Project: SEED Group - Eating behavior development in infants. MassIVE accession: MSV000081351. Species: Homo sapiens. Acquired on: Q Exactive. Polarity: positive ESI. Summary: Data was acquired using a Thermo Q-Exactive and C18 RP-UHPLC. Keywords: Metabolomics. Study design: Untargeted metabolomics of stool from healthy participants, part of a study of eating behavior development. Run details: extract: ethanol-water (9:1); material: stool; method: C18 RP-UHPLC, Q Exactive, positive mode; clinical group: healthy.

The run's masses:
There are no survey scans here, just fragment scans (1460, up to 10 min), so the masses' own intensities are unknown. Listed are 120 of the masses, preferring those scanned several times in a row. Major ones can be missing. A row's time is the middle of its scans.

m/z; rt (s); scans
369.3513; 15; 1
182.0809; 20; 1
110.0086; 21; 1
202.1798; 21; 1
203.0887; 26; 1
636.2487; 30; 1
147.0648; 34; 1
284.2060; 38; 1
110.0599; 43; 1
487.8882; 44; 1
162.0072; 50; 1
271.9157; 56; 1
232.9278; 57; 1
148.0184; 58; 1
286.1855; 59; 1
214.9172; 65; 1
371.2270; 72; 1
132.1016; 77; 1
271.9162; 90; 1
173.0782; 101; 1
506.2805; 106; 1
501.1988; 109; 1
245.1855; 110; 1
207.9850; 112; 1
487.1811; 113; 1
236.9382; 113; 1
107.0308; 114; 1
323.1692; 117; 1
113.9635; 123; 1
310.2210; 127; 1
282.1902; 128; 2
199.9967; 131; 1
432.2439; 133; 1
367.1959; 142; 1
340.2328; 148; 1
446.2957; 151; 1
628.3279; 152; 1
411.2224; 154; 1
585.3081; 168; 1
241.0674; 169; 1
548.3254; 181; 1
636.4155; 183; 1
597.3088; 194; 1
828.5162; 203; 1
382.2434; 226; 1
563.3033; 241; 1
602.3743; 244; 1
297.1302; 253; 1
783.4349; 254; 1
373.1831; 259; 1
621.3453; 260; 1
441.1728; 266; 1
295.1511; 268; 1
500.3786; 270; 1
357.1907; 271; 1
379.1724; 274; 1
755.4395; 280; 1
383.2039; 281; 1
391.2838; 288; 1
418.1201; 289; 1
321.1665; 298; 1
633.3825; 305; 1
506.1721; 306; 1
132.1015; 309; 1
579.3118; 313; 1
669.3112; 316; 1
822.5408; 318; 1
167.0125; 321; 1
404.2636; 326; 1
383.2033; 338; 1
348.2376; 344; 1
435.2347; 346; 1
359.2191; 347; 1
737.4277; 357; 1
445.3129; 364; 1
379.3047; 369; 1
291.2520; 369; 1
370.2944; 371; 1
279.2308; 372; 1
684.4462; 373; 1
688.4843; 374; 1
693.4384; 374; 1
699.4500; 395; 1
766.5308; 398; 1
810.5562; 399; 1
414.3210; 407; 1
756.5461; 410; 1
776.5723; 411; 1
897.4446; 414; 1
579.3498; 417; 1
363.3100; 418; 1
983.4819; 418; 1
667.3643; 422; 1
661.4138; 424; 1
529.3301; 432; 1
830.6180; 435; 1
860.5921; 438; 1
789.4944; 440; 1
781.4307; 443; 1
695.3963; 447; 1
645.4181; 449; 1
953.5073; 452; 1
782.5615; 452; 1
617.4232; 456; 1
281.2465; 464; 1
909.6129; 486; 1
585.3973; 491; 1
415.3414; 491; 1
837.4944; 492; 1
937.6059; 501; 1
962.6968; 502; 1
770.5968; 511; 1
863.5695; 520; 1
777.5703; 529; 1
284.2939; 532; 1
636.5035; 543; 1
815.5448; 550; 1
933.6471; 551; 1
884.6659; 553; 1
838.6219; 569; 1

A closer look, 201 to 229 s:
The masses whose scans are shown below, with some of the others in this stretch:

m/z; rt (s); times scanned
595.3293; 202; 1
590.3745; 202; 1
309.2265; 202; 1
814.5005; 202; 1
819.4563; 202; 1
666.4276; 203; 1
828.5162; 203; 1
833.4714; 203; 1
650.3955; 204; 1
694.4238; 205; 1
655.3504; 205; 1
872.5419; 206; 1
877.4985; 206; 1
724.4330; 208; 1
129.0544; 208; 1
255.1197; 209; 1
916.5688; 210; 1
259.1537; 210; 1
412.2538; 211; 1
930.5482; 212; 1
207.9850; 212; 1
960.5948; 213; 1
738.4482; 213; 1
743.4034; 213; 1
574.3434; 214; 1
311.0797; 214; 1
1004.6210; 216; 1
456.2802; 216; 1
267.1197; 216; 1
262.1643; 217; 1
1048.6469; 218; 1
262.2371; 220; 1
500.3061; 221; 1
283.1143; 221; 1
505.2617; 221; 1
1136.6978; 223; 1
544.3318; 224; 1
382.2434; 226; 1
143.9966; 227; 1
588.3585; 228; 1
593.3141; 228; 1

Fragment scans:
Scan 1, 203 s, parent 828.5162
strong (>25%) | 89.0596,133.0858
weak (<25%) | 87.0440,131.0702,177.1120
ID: [M+NH4]+ of C36H74O19, probably OCCOCCOCCOCCOCCOCCOCCOCCOCCOCCOCCOCCOCCOCCOCCOCCOCCOCCO. Likely class: Organooxygen compounds.
Peak assignments:
  87.0440 = C4H7O2+
  89.0596 = C4H9O2+ (piece *CCOCCO)
  131.0702 = C6H11O3+
  177.1120 = C8H17O4+ (piece *CCOCCOCCOCCO)
Structure candidates for C36H74O19 [M+NH4]+, most likely first:
  OCCOCCOCCOCCOCCOCCOCCOCCOCCOCCOCCOCCOCCOCCOCCOCCOCCOCCO, p=70%
  something else, p=30%

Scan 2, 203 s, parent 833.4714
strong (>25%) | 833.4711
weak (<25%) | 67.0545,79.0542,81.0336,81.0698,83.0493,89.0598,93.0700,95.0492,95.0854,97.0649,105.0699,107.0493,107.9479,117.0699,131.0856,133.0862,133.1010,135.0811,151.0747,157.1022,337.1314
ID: Elutes with scan 1, and the two masses fit one molecule, C36H74O19, as [M+NH4]+ there and [M+Na]+ here. Tentatively OCCOCCOCCOCCOCCOCCOCCOCCOCCOCCOCCOCCOCCOCCOCCOCCOCCOCCO (C36H74O19, [M+Na]+). Likely class: Organooxygen compounds. This ion alone may not settle the call.
Peak assignments:
  67.0545 = C5H7+
  79.0542 = C6H7+
  81.0336 = C5H5O+
  81.0698 = C6H9+
  83.0493 = C5H7O+
  89.0598 = C4H9O2+
  93.0700 = C7H9+
  95.0492 = C6H7O+
  95.0854 = C7H11+
  97.0649 = C6H9O+
  105.0699 = C8H9+
  107.0493 = C7H7O+
  117.0699 = C9H9+
  131.0856 = C10H11+
  135.0811 = C9H11O+
  151.0747 = C9H11O2+
  833.4711 = precursor

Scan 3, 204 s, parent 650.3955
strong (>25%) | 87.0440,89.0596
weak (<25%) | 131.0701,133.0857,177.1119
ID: [M+NH4]+ of C28H56O15, probably CC(=O)OCCOCCOCCOCCOCCOCCOCCOCCOCCOCCOCCOCCOCCO. Likely class: Carboxylic acids and derivatives.
Peak assignments:
  87.0440 = C4H7O2+
  89.0596 = C4H9O2+
  131.0701 = C6H11O3+
Structure candidates for C28H56O15 [M+NH4]+, most likely first:
  CC(=O)OCCOCCOCCOCCOCCOCCOCCOCCOCCOCCOCCOCCOCCO, p=75%
  something else, p=25%

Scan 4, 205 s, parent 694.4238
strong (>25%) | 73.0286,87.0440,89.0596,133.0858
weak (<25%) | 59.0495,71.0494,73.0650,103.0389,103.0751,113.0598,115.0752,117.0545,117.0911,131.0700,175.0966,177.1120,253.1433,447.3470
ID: Ion formula probably C30H64NO16+.
Peak assignments:
  59.0495 = C3H7O+
  71.0494 = C4H7O+
  73.0286 = C3H5O2+
  73.0650 = C4H9O+
  87.0440 = C4H7O2+
  89.0596 = C4H9O2+
  103.0389 = C4H7O3+
  113.0598 = C6H9O2+
  115.0752 = C6H11O2+
  117.0545 = C5H9O3+
  131.0700 = C6H11O3+
  177.1120 = C8H17O4+
Structure candidates for C30H60O16 [M+NH4]+, most likely first:
  OCCOCCOCCOCCOCCOCCOCCOC=COCCOCCOCCOCCOCCOCCOCCO (in silico), p=12%
  something else, p=88%

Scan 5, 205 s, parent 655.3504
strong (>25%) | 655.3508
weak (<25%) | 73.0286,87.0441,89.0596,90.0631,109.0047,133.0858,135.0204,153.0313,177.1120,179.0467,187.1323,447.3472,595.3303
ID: Elutes with scan 3, and the two masses fit one molecule, C28H56O15, as [M+NH4]+ there and [M+Na]+ here. That would make the ion C28H56NaO15+.
Peak assignments:
  73.0286 = C3H5O2+
  87.0441 = C4H7O2+
  89.0596 = C4H9O2+
  177.1120 = C8H17O4+
  187.1323 = C10H19O3+
  595.3303 = C26H52NaO13+ loss of C2H4O2
  655.3508 = precursor

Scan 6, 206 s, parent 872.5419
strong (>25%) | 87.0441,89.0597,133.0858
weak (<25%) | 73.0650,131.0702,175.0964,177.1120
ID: [M+NH4]+ of C38H78O20, probably OCCOCCOCCOCCOCCOCCOCCOCCOCCOCCOCCOCCOCCOCCOCCOCCOCCOCCOCCO. Likely class: Organooxygen compounds.
Peak assignments:
  87.0441 = C4H7O2+
  89.0597 = C4H9O2+ (piece *CCOCCO)
  131.0702 = C6H11O3+
  177.1120 = C8H17O4+ (piece *CCOCCOCCOCCO)
Structure candidates for C38H78O20 [M+NH4]+, most likely first:
  OCCOCCOCCOCCOCCOCCOCCOCCOCCOCCOCCOCCOCCOCCOCCOCCOCCOCCOCCO, p=73%
  something else, p=27%

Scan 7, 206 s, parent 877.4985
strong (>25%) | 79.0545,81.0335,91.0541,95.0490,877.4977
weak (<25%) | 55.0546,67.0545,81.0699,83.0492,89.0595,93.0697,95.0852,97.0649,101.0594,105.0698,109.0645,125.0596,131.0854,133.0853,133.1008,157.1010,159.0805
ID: Appears at about the same time as scan 6, and the two masses fit one molecule, C38H78O20, as [M+NH4]+ there and [M+Na]+ here. Tentatively OCCOCCOCCOCCOCCOCCOCCOCCOCCOCCOCCOCCOCCOCCOCCOCCOCCOCCOCCO (C38H78O20, [M+Na]+). Likely class: Organooxygen compounds. This ion alone may not settle the call.
Peak assignments:
  55.0546 = C4H7+
  67.0545 = C5H7+
  79.0545 = C6H7+
  81.0335 = C5H5O+
  81.0699 = C6H9+
  83.0492 = C5H7O+
  89.0595 = C4H9O2+
  91.0541 = C7H7+
  93.0697 = C7H9+
  95.0490 = C6H7O+
  95.0852 = C7H11+
  97.0649 = C6H9O+
  101.0594 = C5H9O2+
  105.0698 = C8H9+
  109.0645 = C7H9O+
  125.0596 = C7H9O2+
  131.0854 = C10H11+
  157.1010 = C12H13+
  159.0805 = C11H11O+
  877.4977 = precursor

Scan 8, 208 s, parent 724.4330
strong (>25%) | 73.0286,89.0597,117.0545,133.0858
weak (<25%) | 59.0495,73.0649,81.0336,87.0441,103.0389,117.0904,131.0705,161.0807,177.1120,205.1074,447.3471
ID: C31H66NO17+; most likely C31H62O17 as [M+NH4]+. No structure assigned. Likely class: Carboxylic acids and derivatives.
Peak assignments:
  59.0495 = C3H7O+
  73.0286 = C3H5O2+
  73.0649 = C4H9O+
  87.0441 = C4H7O2+
  89.0597 = C4H9O2+
  117.0545 = C5H9O3+
  117.0904 = C6H13O2+
  131.0705 = C6H11O3+
  161.0807 = C7H13O4+
  177.1120 = C8H17O4+
  205.1074 = C9H17O5+
Structure candidates for C31H62O17 [M+NH4]+, most likely first:
  O=C(O)CCOCCOCCOCCOCCOCCOCCOCCOCCOCCOCCOCCOCCOCCOCCO, p=15%
  O=COCCOCCOCCOCCOCCOCCOCCOCCOCCOCCOCCOCCOCCOCCOCCO (in silico), p=10%
  COC(=O)COCCOCCOCCOCCOCCOCCOCCOCCOCCOCCOCCOCCOCCOCCO, p=8%
  something else, p=67%

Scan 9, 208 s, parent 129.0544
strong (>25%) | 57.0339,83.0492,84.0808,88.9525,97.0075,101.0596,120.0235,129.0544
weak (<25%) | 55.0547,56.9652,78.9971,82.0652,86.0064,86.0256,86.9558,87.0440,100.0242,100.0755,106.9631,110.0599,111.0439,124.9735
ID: Neutral losses: H2O to 111.0439, CO to 101.0596, CH2O2 to 83.0492, C2H2O3 to 55.0547. Fragments with one fitting formula: 101.0596 C5H9O2+, 83.0492 C5H7O+, 57.0339 C3H5O+, 55.0547 C4H7+. Formula: undetermined. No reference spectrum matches.

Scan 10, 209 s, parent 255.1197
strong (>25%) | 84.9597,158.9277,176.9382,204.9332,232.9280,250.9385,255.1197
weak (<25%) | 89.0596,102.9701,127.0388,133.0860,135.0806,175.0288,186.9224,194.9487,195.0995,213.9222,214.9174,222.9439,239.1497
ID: Reads as inorganic or metal-containing ion.

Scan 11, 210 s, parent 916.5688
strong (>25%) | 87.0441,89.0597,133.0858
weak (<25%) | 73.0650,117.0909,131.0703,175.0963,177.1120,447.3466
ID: [M+NH4]+ of C40H82O21, probably OCCOCCOCCOCCOCCOCCOCCOCCOCCOCCOCCOCCOCCOCCOCCOCCOCCOCCOCCOCCO. Likely class: Organooxygen compounds.
Peak assignments:
  87.0441 = C4H7O2+
  89.0597 = C4H9O2+ (piece *CCOCCO)
  131.0703 = C6H11O3+
  177.1120 = C8H17O4+ (piece *CCOCCOCCOCCO)
Structure candidates for C40H82O21 [M+NH4]+, most likely first:
  OCCOCCOCCOCCOCCOCCOCCOCCOCCOCCOCCOCCOCCOCCOCCOCCOCCOCCOCCOCCO, p=77%
  something else, p=23%

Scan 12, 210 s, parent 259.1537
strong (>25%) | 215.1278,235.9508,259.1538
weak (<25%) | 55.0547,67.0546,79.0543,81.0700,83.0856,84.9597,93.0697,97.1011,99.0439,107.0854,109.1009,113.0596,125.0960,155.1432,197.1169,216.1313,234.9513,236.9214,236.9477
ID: C13H23O5+; most likely C13H22O5 as [M+H]+. No structure assigned.
Peak assignments:
  55.0547 = C4H7+
  67.0546 = C5H7+
  79.0543 = C6H7+
  81.0700 = C6H9+
  83.0856 = C6H11+
  93.0697 = C7H9+
  97.1011 = C7H13+
  99.0439 = C5H7O2+
  107.0854 = C8H11+
  109.1009 = C8H13+
  113.0596 = C6H9O2+
  125.0960 = C8H13O+
  155.1432 = C10H19O+
  197.1169 = C11H17O3+ loss of C2H6O2
  215.1278 = C11H19O4+ loss of C2H4O
  259.1538 = precursor
Structure candidates, most likely first:
  1,4,7-trioxacyclohexadecane-8,16-dione, O=C1CCCCCCCC(=O)OCCOCCO1 as [M+H]+, p=37%
  bis(2-hydroxyethyl) nonanedioate, O=C(CCCCCCCC(=O)OCCO)OCCO as [M+H-H2O]+, p=6%
  something else, p=57%

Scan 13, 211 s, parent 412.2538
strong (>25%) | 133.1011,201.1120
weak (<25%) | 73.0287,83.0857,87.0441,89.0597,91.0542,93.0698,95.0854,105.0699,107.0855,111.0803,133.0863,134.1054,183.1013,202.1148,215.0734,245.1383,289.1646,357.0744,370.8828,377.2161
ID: C18H38NO9+; most likely C18H34O9 as [M+NH4]+. No structure assigned.
Peak assignments:
  83.0857 = C6H11+
  87.0441 = C4H7O2+
  89.0597 = C4H9O2+
  91.0542 = C7H7+
  93.0698 = C7H9+
  105.0699 = C8H9+
  107.0855 = C8H11+
  201.1120 = C10H17O4+
  377.2161 = C18H33O8+ loss of H2O + NH3
Structure candidates for C18H34O9 [M+NH4]+, most likely first:
  O=C(O)CCCCCCC(=O)OCCOCCOCCOCCOCCO (in silico), p=15%
  something else, p=85%

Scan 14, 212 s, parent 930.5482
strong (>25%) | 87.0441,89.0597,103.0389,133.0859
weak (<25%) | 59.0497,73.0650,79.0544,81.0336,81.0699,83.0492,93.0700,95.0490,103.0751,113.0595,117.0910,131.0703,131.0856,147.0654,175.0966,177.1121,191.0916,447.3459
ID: Ion formula probably C42H76N9O14+. This ion alone may not settle the call.
Peak assignments:
  59.0497 = C3H7O+
  79.0544 = C6H7+
  81.0336 = C5H5O+
  81.0699 = C6H9+
  83.0492 = C5H7O+
  87.0441 = C4H7O2+
  89.0597 = C4H9O2+
  93.0700 = C7H9+
  95.0490 = C6H7O+
  103.0389 = C4H7O3+
  117.0910 = C6H13O2+
  131.0703 = C6H11O3+
  147.0654 = C6H11O4+
  177.1121 = C8H17O4+

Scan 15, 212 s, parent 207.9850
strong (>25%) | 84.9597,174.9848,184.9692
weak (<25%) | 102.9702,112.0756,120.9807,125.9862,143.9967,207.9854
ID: Reads as inorganic or metal-containing ion.

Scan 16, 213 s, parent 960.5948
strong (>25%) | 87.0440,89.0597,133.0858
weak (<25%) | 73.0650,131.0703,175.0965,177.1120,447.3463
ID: [M+NH4]+ of C42H86O22, probably OCCOCCOCCOCCOCCOCCOCCOCCOCCOCCOCCOCCOCCOCCOCCOCCOCCOCCOCCOCCOCCO. A better scan would help confirm this.
Peak assignments:
  87.0440 = C4H7O2+
  89.0597 = C4H9O2+ (piece *CCOCCO)
  131.0703 = C6H11O3+
  177.1120 = C8H17O4+ (piece *CCOCCOCCOCCO)
  447.3463 = C28H47O4+
Structure candidates for C42H86O22 [M+NH4]+, most likely first:
  OCCOCCOCCOCCOCCOCCOCCOCCOCCOCCOCCOCCOCCOCCOCCOCCOCCOCCOCCOCCOCCO, p=71%
  something else, p=29%

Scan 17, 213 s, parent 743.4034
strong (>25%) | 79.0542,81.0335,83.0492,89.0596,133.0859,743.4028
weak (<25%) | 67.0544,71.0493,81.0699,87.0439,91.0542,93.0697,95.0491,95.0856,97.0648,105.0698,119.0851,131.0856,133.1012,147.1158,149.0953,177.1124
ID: C32H64NaO17+; most likely C32H64O17 as [M+Na]+. No structure assigned. Likely class: Organooxygen compounds. This ion alone may not settle the call.
Peak assignments:
  67.0544 = C5H7+
  71.0493 = C4H7O+
  79.0542 = C6H7+
  81.0335 = C5H5O+
  81.0699 = C6H9+
  83.0492 = C5H7O+
  87.0439 = C4H7O2+
  89.0596 = C4H9O2+
  91.0542 = C7H7+
  93.0697 = C7H9+
  95.0491 = C6H7O+
  95.0856 = C7H11+
  97.0648 = C6H9O+
  105.0698 = C8H9+
  119.0851 = C9H11+
  131.0856 = C10H11+
  147.1158 = C11H15+
  149.0953 = C10H13O+
  177.1124 = C8H17O4+
  743.4028 = precursor

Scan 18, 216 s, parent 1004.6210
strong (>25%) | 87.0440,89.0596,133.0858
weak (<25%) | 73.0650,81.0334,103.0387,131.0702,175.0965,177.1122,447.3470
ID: [M+NH4]+ of C44H90O23, probably OCCOCCOCCOCCOCCOCCOCCOCCOCCOCCOCCOCCOCCOCCOCCOCCOCCOCCOCCOCCOCCOCCO. Likely class: Organooxygen compounds.
Peak assignments:
  87.0440 = C4H7O2+
  89.0596 = C4H9O2+ (piece *CCOCCO)
  131.0702 = C6H11O3+
  175.0965 = C8H15O4+
  177.1122 = C8H17O4+ (piece *CCOCCOCCOCCO)
  447.3470 = C28H47O4+
Structure candidates for C44H90O23 [M+NH4]+, most likely first:
  OCCOCCOCCOCCOCCOCCOCCOCCOCCOCCOCCOCCOCCOCCOCCOCCOCCOCCOCCOCCOCCOCCO, p=74%
  something else, p=26%

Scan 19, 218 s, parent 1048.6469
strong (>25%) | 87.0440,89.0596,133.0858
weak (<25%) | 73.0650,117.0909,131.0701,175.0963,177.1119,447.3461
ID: Tentatively OCCOCCOCCOCCOCCOCCOCCOCCOCCOCCOCCOCCOCCOCCOCCOCCOCCOCCOCCOCCOCCOCCOCCO (C46H94O24, [M+NH4]+). A better scan would help confirm this.
Peak assignments:
  87.0440 = C4H7O2+
  89.0596 = C4H9O2+
  131.0701 = C6H11O3+
  177.1119 = C8H17O4+
  447.3461 = C28H47O4+
Structure candidates for C46H94O24 [M+NH4]+, most likely first:
  OCCOCCOCCOCCOCCOCCOCCOCCOCCOCCOCCOCCOCCOCCOCCOCCOCCOCCOCCOCCOCCOCCOCCO, p=61%
  something else, p=39%

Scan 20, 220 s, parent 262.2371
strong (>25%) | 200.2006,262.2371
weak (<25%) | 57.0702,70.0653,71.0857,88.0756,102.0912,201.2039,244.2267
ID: [M+H]+ of C14H31NO3, probably 2-[2-(2-hydroxyethoxy)ethyl-octylamino]ethanol, CCCCCCCCN(CCO)CCOCCO. Likely class: Organonitrogen compounds.
Peak assignments:
  70.0653 = C4H8N+
  88.0756 = C4H10NO+
  102.0912 = C5H12NO+
  200.2006 = C12H26NO+ (piece *CCN(CCO)CCCCCCCC)
  244.2267 = C14H30NO2+ loss of H2O
  262.2371 = precursor
Structure candidates for C14H31NO3 [M+H]+, most likely first:
  2-[2-(2-hydroxyethoxy)ethyl-octylamino]ethanol, CCCCCCCCN(CCO)CCOCCO, p=70%
  something else, p=30%

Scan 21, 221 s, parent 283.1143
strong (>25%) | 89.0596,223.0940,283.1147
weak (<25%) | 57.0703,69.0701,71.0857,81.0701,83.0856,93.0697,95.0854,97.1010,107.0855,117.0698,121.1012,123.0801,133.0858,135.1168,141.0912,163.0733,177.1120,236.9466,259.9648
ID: C12H20NaO6+; most likely C12H20O6 as [M+Na]+. No structure assigned.
Peak assignments:
  57.0703 = C4H9+
  69.0701 = C5H9+
  71.0857 = C5H11+
  81.0701 = C6H9+
  83.0856 = C6H11+
  89.0596 = C4H9O2+
  93.0697 = C7H9+
  95.0854 = C7H11+
  97.1010 = C7H13+
  107.0855 = C8H11+
  117.0698 = C9H9+
  121.1012 = C9H13+
  123.0801 = C8H11O+
  135.1168 = C10H15+
  141.0912 = C8H13O2+
  163.0733 = C8H12NaO2+
  177.1120 = C8H17O4+
  223.0940 = C10H16NaO4+ loss of C2H4O2
  283.1147 = precursor

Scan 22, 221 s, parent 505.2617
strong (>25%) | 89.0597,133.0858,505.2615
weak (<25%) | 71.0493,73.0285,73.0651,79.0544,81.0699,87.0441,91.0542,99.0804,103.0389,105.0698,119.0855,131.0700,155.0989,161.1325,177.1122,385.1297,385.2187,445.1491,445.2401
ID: C22H42NaO11+; most likely C22H42O11 as [M+Na]+. No structure assigned. This ion alone may not settle the call.
Peak assignments:
  71.0493 = C4H7O+
  73.0285 = C3H5O2+
  73.0651 = C4H9O+
  79.0544 = C6H7+
  81.0699 = C6H9+
  87.0441 = C4H7O2+
  89.0597 = C4H9O2+
  91.0542 = C7H7+
  99.0804 = C6H11O+
  103.0389 = C4H7O3+
  105.0698 = C8H9+
  119.0855 = C9H11+
  131.0700 = C6H11O3+
  161.1325 = C12H17+
  177.1122 = C8H17O4+
  385.2187 = C18H34NaO7+
  445.2401 = C20H38NaO9+ loss of C2H4O2
  505.2615 = precursor

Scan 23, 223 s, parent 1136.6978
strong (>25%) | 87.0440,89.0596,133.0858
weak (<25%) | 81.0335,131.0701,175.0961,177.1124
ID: Tentatively OCCOCCOCCOCCOCCOCCOCCOCCOCCOCCOCCOCCOCCOCCOCCOCCOCCOCCOCCOCCOCCOCCOCCOCCOCCO (C50H102O26, [M+NH4]+).
Peak assignments:
  81.0335 = C5H5O+
  87.0440 = C4H7O2+
  89.0596 = C4H9O2+
  131.0701 = C6H11O3+
  175.0961 = C8H15O4+
  177.1124 = C8H17O4+
Structure candidates for C50H102O26 [M+NH4]+, most likely first:
  OCCOCCOCCOCCOCCOCCOCCOCCOCCOCCOCCOCCOCCOCCOCCOCCOCCOCCOCCOCCOCCOCCOCCOCCOCCO, p=66%
  something else, p=34%

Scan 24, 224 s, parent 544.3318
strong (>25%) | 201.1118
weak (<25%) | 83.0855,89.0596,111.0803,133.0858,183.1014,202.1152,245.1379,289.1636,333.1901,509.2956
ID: Tentatively O=C(CCCCCCC(=O)OCCOCCOCCOCCO)OCCOCCOCCOCCO (C24H46O12, [M+NH4]+). Likely class: Fatty Acyls.
Peak assignments:
  83.0855 = C6H11+
  89.0596 = C4H9O2+
  183.1014 = C10H15O3+
  201.1118 = C10H17O4+
  245.1379 = C12H21O5+
  289.1636 = C14H25O6+
Structure candidates for C24H46O12 [M+NH4]+, most likely first:
  O=C(CCCCCCC(=O)OCCOCCOCCOCCO)OCCOCCOCCOCCO, p=62%
  something else, p=38%

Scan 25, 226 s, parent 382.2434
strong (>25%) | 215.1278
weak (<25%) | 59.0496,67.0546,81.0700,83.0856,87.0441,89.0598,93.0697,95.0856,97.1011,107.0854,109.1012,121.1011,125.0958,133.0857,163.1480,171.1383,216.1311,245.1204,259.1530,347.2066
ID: Neutral losses: H2O + NH3 to 347.2066. Fragments with one fitting formula: 163.1480 C12H19+, 107.0854 C8H11+, 95.0856 C7H11+, 89.0598 C4H9O2+, 81.0700 C6H9+. Formula: undetermined. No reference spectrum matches.

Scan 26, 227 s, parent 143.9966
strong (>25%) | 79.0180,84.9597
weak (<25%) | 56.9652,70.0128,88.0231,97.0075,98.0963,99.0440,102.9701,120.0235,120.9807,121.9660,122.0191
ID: Reads as inorganic or metal-containing ion. A better scan would help confirm this.

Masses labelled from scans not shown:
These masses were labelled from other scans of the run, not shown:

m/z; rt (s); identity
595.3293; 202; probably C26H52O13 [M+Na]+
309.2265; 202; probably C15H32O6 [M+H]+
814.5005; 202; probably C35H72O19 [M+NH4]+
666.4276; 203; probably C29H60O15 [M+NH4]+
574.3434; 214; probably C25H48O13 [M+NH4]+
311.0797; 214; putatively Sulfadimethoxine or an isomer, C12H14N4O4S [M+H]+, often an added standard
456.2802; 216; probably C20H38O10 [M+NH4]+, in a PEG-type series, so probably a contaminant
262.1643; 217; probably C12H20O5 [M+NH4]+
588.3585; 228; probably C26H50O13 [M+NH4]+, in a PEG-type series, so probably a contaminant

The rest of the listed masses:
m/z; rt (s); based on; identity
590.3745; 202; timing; probably [M+NH4]+ of the molecule that gives 595.3293 (C26H52O13)
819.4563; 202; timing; probably [M+Na]+ of the molecule that gives 814.5005 (C35H72O19)
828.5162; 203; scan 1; likely OCCOCCOCCOCCOCCOCCOCCOCCOCCOCCOCCOCCOCCOCCOCCOCCOCCOCCO, C36H74O19 [M+NH4]+, usually a lab contaminant
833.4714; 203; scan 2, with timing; probably [M+Na]+ of the molecule that gives 828.5162 (C36H74O19), usually a lab contaminant
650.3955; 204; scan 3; likely CC(=O)OCCOCCOCCOCCOCCOCCOCCOCCOCCOCCOCCOCCOCCO, C28H56O15 [M+NH4]+, usually a lab contaminant
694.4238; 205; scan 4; tentatively C30H64NO16+
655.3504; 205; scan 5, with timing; probably [M+Na]+ of the molecule that gives 650.3955 (C28H56O15), usually a lab contaminant
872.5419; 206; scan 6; likely OCCOCCOCCOCCOCCOCCOCCOCCOCCOCCOCCOCCOCCOCCOCCOCCOCCOCCOCCO, C38H78O20 [M+NH4]+, usually a lab contaminant
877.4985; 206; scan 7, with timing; probably [M+Na]+ of the molecule that gives 872.5419 (C38H78O20), usually a lab contaminant
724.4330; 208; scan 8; probably C31H62O17 [M+NH4]+
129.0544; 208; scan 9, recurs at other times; not assigned (perhaps background, or a peak's tail)
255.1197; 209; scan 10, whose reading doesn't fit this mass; not assigned
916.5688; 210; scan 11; likely OCCOCCOCCOCCOCCOCCOCCOCCOCCOCCOCCOCCOCCOCCOCCOCCOCCOCCOCCOCCO, C40H82O21 [M+NH4]+, usually a lab contaminant
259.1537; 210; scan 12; probably C13H22O5 [M+H]+
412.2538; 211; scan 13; probably C18H34O9 [M+NH4]+, in a PEG-type series, so probably a contaminant
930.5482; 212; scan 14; tentatively C42H76N9O14+
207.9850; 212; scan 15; probably an inorganic or metal-containing ion
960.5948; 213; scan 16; likely OCCOCCOCCOCCOCCOCCOCCOCCOCCOCCOCCOCCOCCOCCOCCOCCOCCOCCOCCOCCOCCO, C42H86O22 [M+NH4]+, usually a lab contaminant
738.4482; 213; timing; probably [M+NH4]+ of the molecule that gives 743.4034 (C32H64O17)
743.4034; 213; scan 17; probably C32H64O17 [M+Na]+
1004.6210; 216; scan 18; likely OCCOCCOCCOCCOCCOCCOCCOCCOCCOCCOCCOCCOCCOCCOCCOCCOCCOCCOCCOCCOCCOCCO, C44H90O23 [M+NH4]+, usually a lab contaminant
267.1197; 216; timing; probably [M+Na]+ of the molecule that gives 262.1643 (C12H20O5)
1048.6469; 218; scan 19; tentatively OCCOCCOCCOCCOCCOCCOCCOCCOCCOCCOCCOCCOCCOCCOCCOCCOCCOCCOCCOCCOCCOCCOCCO, C46H94O24 [M+NH4]+, usually a lab contaminant
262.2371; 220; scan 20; likely 2-[2-(2-hydroxyethoxy)ethyl-octylamino]ethanol, C14H31NO3 [M+H]+, usually a lab contaminant
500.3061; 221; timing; probably [M+NH4]+ of the molecule that gives 505.2617 (C22H42O11)
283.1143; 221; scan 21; probably C12H20O6 [M+Na]+
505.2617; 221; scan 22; probably C22H42O11 [M+Na]+
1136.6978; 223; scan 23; tentatively OCCOCCOCCOCCOCCOCCOCCOCCOCCOCCOCCOCCOCCOCCOCCOCCOCCOCCOCCOCCOCCOCCOCCOCCOCCO, C50H102O26 [M+NH4]+, usually a lab contaminant
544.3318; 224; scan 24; tentatively O=C(CCCCCCC(=O)OCCOCCOCCOCCO)OCCOCCOCCOCCO, C24H46O12 [M+NH4]+, usually a lab contaminant
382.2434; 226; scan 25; not assigned
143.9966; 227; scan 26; probably an inorganic or metal-containing ion
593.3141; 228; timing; probably [M+Na]+ of the molecule that gives 588.3585 (C26H50O13), in a PEG-type series, so probably a contaminant

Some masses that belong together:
- At 202 s, 2 masses probably come from one molecule, C26H52O13: 595.3293 [M+Na]+ and 590.3745 [M+NH4]+.
- At 202 s, 2 masses probably come from one molecule, C35H72O19: 814.5005 [M+NH4]+ and 819.4563 [M+Na]+.
- At 203 s, 2 masses probably come from one molecule, likely OCCOCCOCCOCCOCCOCCOCCOCCOCCOCCOCCOCCOCCOCCOCCOCCOCCOCCO (C36H74O19), usually a lab contaminant: 828.5162 [M+NH4]+ and 833.4714 [M+Na]+.
- At 204 s, 2 masses probably come from one molecule, likely CC(=O)OCCOCCOCCOCCOCCOCCOCCOCCOCCOCCOCCOCCOCCO (C28H56O15), usually a lab contaminant: 650.3955 [M+NH4]+ and 655.3504 [M+Na]+.
- At 206 s, 2 masses probably come from one molecule, likely OCCOCCOCCOCCOCCOCCOCCOCCOCCOCCOCCOCCOCCOCCOCCOCCOCCOCCOCCO (C38H78O20), usually a lab contaminant: 872.5419 [M+NH4]+ and 877.4985 [M+Na]+.
- At 213 s, 2 masses probably come from one molecule, C32H64O17: 743.4034 [M+Na]+ and 738.4482 [M+NH4]+.
- At 217 s, 2 masses probably come from one molecule, C12H20O5: 262.1643 [M+NH4]+ and 267.1197 [M+Na]+.
- At 221 s, 2 masses probably come from one molecule, C22H42O11: 505.2617 [M+Na]+ and 500.3061 [M+NH4]+.
- At 228 s, 2 masses probably come from one molecule, C26H50O13, in a PEG-type series, so probably a contaminant: 588.3585 [M+NH4]+ and 593.3141 [M+Na]+.